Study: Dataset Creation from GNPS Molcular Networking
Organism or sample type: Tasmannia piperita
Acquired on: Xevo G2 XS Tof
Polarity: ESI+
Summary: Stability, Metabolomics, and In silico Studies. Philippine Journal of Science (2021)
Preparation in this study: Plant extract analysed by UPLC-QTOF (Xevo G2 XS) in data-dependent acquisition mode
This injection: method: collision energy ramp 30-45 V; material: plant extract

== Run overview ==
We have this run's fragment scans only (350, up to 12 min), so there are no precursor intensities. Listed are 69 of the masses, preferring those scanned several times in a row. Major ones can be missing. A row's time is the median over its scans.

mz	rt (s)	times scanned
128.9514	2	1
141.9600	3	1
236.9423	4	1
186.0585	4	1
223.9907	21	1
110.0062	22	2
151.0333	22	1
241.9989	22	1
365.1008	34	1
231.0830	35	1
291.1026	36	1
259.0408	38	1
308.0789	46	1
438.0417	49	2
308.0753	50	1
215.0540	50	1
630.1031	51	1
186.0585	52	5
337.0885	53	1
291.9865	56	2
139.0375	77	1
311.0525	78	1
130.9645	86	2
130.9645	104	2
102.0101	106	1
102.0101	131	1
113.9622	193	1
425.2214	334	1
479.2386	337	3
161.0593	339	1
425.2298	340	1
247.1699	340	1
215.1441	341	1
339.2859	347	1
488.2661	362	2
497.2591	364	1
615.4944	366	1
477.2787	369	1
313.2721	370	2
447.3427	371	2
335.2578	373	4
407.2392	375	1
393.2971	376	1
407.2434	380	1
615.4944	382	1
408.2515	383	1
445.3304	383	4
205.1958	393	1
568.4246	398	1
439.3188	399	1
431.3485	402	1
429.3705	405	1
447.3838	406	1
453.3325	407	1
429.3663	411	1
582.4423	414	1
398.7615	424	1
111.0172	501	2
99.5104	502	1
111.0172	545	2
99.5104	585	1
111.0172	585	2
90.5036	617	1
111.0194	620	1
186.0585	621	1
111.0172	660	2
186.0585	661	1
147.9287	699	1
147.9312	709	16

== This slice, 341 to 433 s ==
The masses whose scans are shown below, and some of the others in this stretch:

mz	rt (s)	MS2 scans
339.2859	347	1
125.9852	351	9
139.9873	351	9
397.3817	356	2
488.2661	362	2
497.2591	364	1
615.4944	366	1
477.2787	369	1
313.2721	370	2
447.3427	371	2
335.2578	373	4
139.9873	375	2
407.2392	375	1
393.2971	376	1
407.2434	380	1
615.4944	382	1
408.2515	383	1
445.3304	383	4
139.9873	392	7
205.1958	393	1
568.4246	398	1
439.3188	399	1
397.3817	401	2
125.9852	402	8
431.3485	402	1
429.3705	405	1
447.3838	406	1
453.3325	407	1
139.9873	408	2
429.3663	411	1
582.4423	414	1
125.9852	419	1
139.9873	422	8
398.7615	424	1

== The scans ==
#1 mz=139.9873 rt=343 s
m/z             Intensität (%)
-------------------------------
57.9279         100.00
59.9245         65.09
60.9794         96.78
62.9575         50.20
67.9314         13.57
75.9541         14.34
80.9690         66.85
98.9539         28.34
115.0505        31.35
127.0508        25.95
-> Reads as inorganic or metal-containing ion. Confidence 0.80.

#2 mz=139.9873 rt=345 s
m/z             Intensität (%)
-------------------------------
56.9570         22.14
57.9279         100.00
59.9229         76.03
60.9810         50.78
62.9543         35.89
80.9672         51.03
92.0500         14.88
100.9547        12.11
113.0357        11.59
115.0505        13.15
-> Reads as inorganic or metal-containing ion. A better scan would help confirm this. Confidence 0.78.

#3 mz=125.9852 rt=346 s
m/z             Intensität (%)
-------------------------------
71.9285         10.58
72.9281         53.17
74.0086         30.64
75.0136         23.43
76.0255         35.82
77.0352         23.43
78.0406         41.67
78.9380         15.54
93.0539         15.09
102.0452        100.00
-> Unknown.

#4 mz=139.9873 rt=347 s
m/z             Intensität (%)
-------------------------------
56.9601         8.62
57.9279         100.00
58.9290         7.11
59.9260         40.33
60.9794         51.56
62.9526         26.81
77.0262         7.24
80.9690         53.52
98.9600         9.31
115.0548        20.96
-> Reads as inorganic or metal-containing ion. Confidence 0.80.

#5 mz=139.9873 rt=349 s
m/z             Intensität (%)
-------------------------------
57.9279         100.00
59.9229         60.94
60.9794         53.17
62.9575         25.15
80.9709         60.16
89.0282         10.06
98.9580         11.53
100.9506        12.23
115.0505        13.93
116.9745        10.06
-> Reads as inorganic or metal-containing ion. Confidence 0.80.

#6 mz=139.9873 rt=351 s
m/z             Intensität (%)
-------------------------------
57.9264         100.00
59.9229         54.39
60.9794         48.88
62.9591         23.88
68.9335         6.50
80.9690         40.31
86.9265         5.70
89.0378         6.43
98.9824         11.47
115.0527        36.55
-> Reads as inorganic or metal-containing ion. A better scan would help confirm this. Confidence 0.78.

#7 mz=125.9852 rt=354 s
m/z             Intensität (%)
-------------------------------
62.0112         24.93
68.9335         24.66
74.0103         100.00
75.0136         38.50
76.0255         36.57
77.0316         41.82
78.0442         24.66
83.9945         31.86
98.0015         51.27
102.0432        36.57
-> Unassigned.

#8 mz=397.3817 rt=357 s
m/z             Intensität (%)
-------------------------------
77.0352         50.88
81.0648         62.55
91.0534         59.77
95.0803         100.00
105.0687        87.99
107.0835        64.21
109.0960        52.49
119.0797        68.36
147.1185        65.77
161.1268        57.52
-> Best ion formula, uncertain: C29H49+. Much of the strong signal is not assigned to this ion.

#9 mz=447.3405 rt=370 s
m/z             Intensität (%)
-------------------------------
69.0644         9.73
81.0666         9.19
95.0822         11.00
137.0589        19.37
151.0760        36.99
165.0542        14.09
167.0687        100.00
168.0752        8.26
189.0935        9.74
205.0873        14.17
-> Best ion formula, uncertain: C28H47O4+.

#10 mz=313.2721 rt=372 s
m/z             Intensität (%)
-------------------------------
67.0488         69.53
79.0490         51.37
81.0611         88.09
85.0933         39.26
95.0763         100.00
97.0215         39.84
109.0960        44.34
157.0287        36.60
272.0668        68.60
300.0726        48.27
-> Best ion formula, uncertain: C19H37O3+. A better scan would help confirm this. Much of the strong signal is not assigned to this ion.

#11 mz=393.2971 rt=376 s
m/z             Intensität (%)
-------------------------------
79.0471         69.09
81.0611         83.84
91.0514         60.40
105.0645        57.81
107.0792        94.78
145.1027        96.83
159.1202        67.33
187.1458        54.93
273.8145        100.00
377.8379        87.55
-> Best ion formula, uncertain: C24H41O4+. Much of the strong signal is not assigned to this ion.

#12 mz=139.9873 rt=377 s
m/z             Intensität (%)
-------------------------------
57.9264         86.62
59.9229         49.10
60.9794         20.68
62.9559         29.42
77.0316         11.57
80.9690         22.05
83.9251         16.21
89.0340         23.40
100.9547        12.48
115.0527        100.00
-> Reads as inorganic or metal-containing ion. A better scan would help confirm this. Confidence 0.78.

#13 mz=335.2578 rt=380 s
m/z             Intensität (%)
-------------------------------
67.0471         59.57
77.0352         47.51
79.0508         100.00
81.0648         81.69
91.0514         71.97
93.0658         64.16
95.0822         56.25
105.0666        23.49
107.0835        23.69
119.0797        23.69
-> Best ion formula, uncertain: C21H35O3+. Much of the strong signal is not assigned to this ion.

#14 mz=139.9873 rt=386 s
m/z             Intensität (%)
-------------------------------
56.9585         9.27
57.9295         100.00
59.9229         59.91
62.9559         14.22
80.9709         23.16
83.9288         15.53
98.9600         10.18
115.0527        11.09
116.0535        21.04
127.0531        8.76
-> Reads as inorganic or metal-containing ion. A better scan would help confirm this. Confidence 0.78.

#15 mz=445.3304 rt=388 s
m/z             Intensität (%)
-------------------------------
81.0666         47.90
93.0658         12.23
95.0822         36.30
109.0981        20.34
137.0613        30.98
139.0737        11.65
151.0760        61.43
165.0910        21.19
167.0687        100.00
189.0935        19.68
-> Best ion formula, uncertain: C28H45O4+. A better scan would help confirm this. Much of the strong signal is not assigned to this ion.

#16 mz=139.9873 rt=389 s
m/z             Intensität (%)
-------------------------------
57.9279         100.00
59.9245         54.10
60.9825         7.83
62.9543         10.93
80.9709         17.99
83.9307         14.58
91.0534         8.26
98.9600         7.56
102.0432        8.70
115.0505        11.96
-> Reads as inorganic or metal-containing ion. A better scan would help confirm this. Confidence 0.77.

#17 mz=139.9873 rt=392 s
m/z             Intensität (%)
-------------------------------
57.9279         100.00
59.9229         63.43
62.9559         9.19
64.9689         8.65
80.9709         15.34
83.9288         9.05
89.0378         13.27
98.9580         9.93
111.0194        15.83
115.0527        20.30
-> Reads as inorganic or metal-containing ion. A better scan would help confirm this. Confidence 0.78.

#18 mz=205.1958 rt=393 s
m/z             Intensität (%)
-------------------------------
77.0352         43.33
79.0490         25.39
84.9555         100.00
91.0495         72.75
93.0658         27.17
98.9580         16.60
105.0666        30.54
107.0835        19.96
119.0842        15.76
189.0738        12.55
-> Unassigned.

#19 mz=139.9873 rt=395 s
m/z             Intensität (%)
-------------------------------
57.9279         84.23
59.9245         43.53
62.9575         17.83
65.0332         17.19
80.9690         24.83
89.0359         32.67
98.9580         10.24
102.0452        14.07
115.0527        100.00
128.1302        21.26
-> Reads as inorganic or metal-containing ion. A better scan would help confirm this. Confidence 0.78.

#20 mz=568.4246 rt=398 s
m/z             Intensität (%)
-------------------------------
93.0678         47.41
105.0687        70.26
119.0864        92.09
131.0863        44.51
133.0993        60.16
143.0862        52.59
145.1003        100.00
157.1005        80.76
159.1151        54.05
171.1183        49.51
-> Unassigned.

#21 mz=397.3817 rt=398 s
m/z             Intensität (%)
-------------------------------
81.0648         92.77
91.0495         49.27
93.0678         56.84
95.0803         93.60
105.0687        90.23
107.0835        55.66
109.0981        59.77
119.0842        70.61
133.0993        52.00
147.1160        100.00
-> The ion is C29H49+. Much of the strong signal is not assigned to this ion.

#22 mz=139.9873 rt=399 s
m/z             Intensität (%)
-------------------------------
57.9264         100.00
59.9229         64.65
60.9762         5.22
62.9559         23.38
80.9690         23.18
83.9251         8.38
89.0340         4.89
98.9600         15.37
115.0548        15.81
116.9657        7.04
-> Reads as inorganic or metal-containing ion. A better scan would help confirm this. Confidence 0.78.

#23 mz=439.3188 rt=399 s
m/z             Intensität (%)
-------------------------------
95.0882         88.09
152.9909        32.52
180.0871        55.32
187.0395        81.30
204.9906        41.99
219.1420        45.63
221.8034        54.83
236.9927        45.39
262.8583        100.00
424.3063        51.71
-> Best ion formula, uncertain: C29H43O3+. Much of the strong signal is not assigned to this ion.

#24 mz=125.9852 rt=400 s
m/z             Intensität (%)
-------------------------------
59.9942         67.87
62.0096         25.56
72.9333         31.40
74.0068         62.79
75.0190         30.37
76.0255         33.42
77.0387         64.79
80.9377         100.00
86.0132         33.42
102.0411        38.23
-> Unknown.

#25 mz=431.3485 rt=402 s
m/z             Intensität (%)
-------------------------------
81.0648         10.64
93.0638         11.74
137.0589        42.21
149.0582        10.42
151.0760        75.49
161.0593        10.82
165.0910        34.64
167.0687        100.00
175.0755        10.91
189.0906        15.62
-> The ion is C28H47O3+. A better scan would help confirm this. Confidence 0.93.
Ranked candidates for C28H46O3 [M+H]+: CC(=CCC1=C(O)C(C)=C(C)C(=O)C1=O)CCCC(C)CCCC(C)CCCC(C)C, p=0.21; CC1=C(C)C2=C(CCC(C)(CCCC(C)CCCC(C)CCCC(C)C)O2)C(=O)C1=O, p=0.15; none of these, p=0.64
Fragment ions: 189.0906 C12H13O2+; 175.0755 C11H11O2+; 165.0910 C10H13O2+; 161.0593 C10H9O2+; 151.0760 C9H11O2+; 137.0589 C8H9O2+

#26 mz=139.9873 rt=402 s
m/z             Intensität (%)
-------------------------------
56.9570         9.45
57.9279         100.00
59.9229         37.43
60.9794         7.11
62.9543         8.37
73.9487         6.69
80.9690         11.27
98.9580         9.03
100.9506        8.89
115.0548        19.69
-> Reads as inorganic or metal-containing ion. A better scan would help confirm this. Confidence 0.78.

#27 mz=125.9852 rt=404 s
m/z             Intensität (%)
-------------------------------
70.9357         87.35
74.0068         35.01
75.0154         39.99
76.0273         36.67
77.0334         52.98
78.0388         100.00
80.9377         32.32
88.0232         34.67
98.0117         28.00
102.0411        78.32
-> No confident match or formula.

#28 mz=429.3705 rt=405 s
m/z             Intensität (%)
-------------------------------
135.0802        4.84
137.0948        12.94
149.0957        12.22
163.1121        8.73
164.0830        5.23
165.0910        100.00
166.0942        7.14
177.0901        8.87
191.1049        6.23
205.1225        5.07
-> Ion C29H49O2+, likely [M+H]+ of C29H48O2; structure open. Confidence 0.74.
Fragment ions: 205.1225 C13H17O2+; 177.0901 C11H13O2+; 165.0910 C10H13O2+; 163.1121 C11H15O+; 149.0957 C10H13O+; 137.0948 C9H13O+; 135.0802 C9H11O+

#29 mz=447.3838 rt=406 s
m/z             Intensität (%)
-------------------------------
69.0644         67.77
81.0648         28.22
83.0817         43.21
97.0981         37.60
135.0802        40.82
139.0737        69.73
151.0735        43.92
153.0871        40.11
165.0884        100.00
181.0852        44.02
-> Best ion formula, uncertain: C29H51O3+. Much of the strong signal is not assigned to this ion.

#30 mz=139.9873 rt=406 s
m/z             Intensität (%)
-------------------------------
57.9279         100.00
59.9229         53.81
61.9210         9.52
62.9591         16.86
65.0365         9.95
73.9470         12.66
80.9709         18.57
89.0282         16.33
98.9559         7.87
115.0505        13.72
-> Reads as inorganic or metal-containing ion. A better scan would help confirm this. Confidence 0.77.

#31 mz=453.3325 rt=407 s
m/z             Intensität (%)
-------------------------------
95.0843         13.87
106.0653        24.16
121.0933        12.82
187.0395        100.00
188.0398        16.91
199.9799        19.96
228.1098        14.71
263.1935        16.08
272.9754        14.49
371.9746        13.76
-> Best ion formula, uncertain: C28H46NaO3+. This ion alone may not settle the call. Much of the strong signal is not assigned to this ion.

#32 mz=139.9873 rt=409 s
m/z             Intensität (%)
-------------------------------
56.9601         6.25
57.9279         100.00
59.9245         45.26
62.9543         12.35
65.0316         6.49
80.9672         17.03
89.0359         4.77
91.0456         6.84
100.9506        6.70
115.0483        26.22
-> Reads as inorganic or metal-containing ion. A better scan would help confirm this. Confidence 0.78.

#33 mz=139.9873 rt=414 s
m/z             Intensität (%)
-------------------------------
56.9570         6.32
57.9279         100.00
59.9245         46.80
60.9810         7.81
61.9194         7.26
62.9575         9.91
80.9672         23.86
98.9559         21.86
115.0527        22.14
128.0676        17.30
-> Reads as inorganic or metal-containing ion. A better scan would help confirm this. Confidence 0.78.

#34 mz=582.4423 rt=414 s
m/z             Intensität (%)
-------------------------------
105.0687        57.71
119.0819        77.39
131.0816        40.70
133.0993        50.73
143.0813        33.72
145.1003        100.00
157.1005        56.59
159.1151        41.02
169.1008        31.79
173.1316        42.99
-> No annotation.

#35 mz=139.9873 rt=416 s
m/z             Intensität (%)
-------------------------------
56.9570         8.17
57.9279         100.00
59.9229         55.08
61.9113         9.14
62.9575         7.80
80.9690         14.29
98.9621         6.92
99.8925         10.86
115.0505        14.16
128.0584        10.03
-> Reads as inorganic or metal-containing ion. A better scan would help confirm this. Confidence 0.78.

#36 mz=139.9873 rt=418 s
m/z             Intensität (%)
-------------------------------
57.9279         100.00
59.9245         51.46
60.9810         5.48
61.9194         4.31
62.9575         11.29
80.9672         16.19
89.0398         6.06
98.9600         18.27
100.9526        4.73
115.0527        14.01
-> Reads as inorganic or metal-containing ion. Confidence 0.80.

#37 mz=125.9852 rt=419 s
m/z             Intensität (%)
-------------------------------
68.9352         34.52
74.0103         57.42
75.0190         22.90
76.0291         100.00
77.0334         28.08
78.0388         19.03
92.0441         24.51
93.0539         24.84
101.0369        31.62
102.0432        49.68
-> No confident match or formula.

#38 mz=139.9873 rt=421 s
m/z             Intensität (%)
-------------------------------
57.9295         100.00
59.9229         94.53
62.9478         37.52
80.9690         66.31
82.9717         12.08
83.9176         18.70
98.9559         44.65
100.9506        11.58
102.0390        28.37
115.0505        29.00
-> Reads as inorganic or metal-containing ion. A better scan would help confirm this. Confidence 0.78.

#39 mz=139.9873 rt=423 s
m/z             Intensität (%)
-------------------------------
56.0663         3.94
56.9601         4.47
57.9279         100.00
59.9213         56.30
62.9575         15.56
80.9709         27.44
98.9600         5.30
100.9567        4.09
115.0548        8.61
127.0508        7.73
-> Reads as inorganic or metal-containing ion. A better scan would help confirm this. Confidence 0.78.

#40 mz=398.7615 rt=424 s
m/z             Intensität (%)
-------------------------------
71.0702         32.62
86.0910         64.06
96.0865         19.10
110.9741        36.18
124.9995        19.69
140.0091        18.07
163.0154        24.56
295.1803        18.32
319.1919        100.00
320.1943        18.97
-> Unassigned.

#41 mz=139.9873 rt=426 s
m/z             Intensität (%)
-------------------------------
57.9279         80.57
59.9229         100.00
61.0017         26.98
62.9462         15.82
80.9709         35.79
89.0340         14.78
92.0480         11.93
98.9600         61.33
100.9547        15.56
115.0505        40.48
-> Reads as inorganic or metal-containing ion. A better scan would help confirm this. Confidence 0.78.

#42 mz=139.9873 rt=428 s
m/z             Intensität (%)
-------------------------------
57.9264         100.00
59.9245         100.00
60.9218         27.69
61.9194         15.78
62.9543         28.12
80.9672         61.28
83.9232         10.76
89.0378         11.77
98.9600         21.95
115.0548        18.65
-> Reads as inorganic or metal-containing ion. A better scan would help confirm this. Confidence 0.76.

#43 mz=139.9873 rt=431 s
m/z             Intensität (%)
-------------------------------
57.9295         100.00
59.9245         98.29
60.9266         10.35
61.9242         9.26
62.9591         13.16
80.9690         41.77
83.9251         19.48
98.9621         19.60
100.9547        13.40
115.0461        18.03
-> Reads as inorganic or metal-containing ion. A better scan would help confirm this. Confidence 0.76.

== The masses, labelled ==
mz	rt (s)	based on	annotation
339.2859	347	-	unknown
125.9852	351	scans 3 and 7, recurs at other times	unknown (perhaps background, or a peak's tail)
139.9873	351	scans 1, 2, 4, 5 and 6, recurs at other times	probably an inorganic or metal-containing ion (perhaps background, or a peak's tail)
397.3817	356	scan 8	tentatively C29H49+ (the spectrum may be mixed)
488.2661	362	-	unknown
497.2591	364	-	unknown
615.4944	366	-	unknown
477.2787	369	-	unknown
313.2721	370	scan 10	tentatively C19H37O3+ (the spectrum may be mixed)
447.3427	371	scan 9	tentatively C28H47O4+
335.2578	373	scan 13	tentatively C21H35O3+ (the spectrum may be mixed)
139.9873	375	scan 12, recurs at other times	probably an inorganic or metal-containing ion (perhaps background, or a peak's tail)
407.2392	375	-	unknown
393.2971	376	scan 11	tentatively C24H41O4+ (the spectrum may be mixed)
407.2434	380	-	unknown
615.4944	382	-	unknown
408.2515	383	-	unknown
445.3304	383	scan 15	tentatively C28H45O4+ (the spectrum may be mixed)
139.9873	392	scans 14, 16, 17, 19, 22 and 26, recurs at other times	probably an inorganic or metal-containing ion (perhaps background, or a peak's tail)
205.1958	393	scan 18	unknown
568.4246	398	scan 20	unknown
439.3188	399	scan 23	tentatively C29H43O3+ (the spectrum may be mixed)
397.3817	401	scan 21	probably C29H49+ (the spectrum may be mixed)
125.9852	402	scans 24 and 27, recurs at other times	unknown (perhaps background, or a peak's tail)
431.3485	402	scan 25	probably C28H47O3+
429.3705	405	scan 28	probably C29H48O2 [M+H]+
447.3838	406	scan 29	tentatively C29H51O3+ (the spectrum may be mixed)
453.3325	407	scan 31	tentatively C28H46NaO3+ (the spectrum may be mixed)
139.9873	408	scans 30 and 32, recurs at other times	probably an inorganic or metal-containing ion (perhaps background, or a peak's tail)
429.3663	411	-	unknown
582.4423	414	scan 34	unknown
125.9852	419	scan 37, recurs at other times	unknown (perhaps background, or a peak's tail)
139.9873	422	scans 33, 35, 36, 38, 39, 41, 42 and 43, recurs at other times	probably an inorganic or metal-containing ion (perhaps background, or a peak's tail)
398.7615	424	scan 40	unknown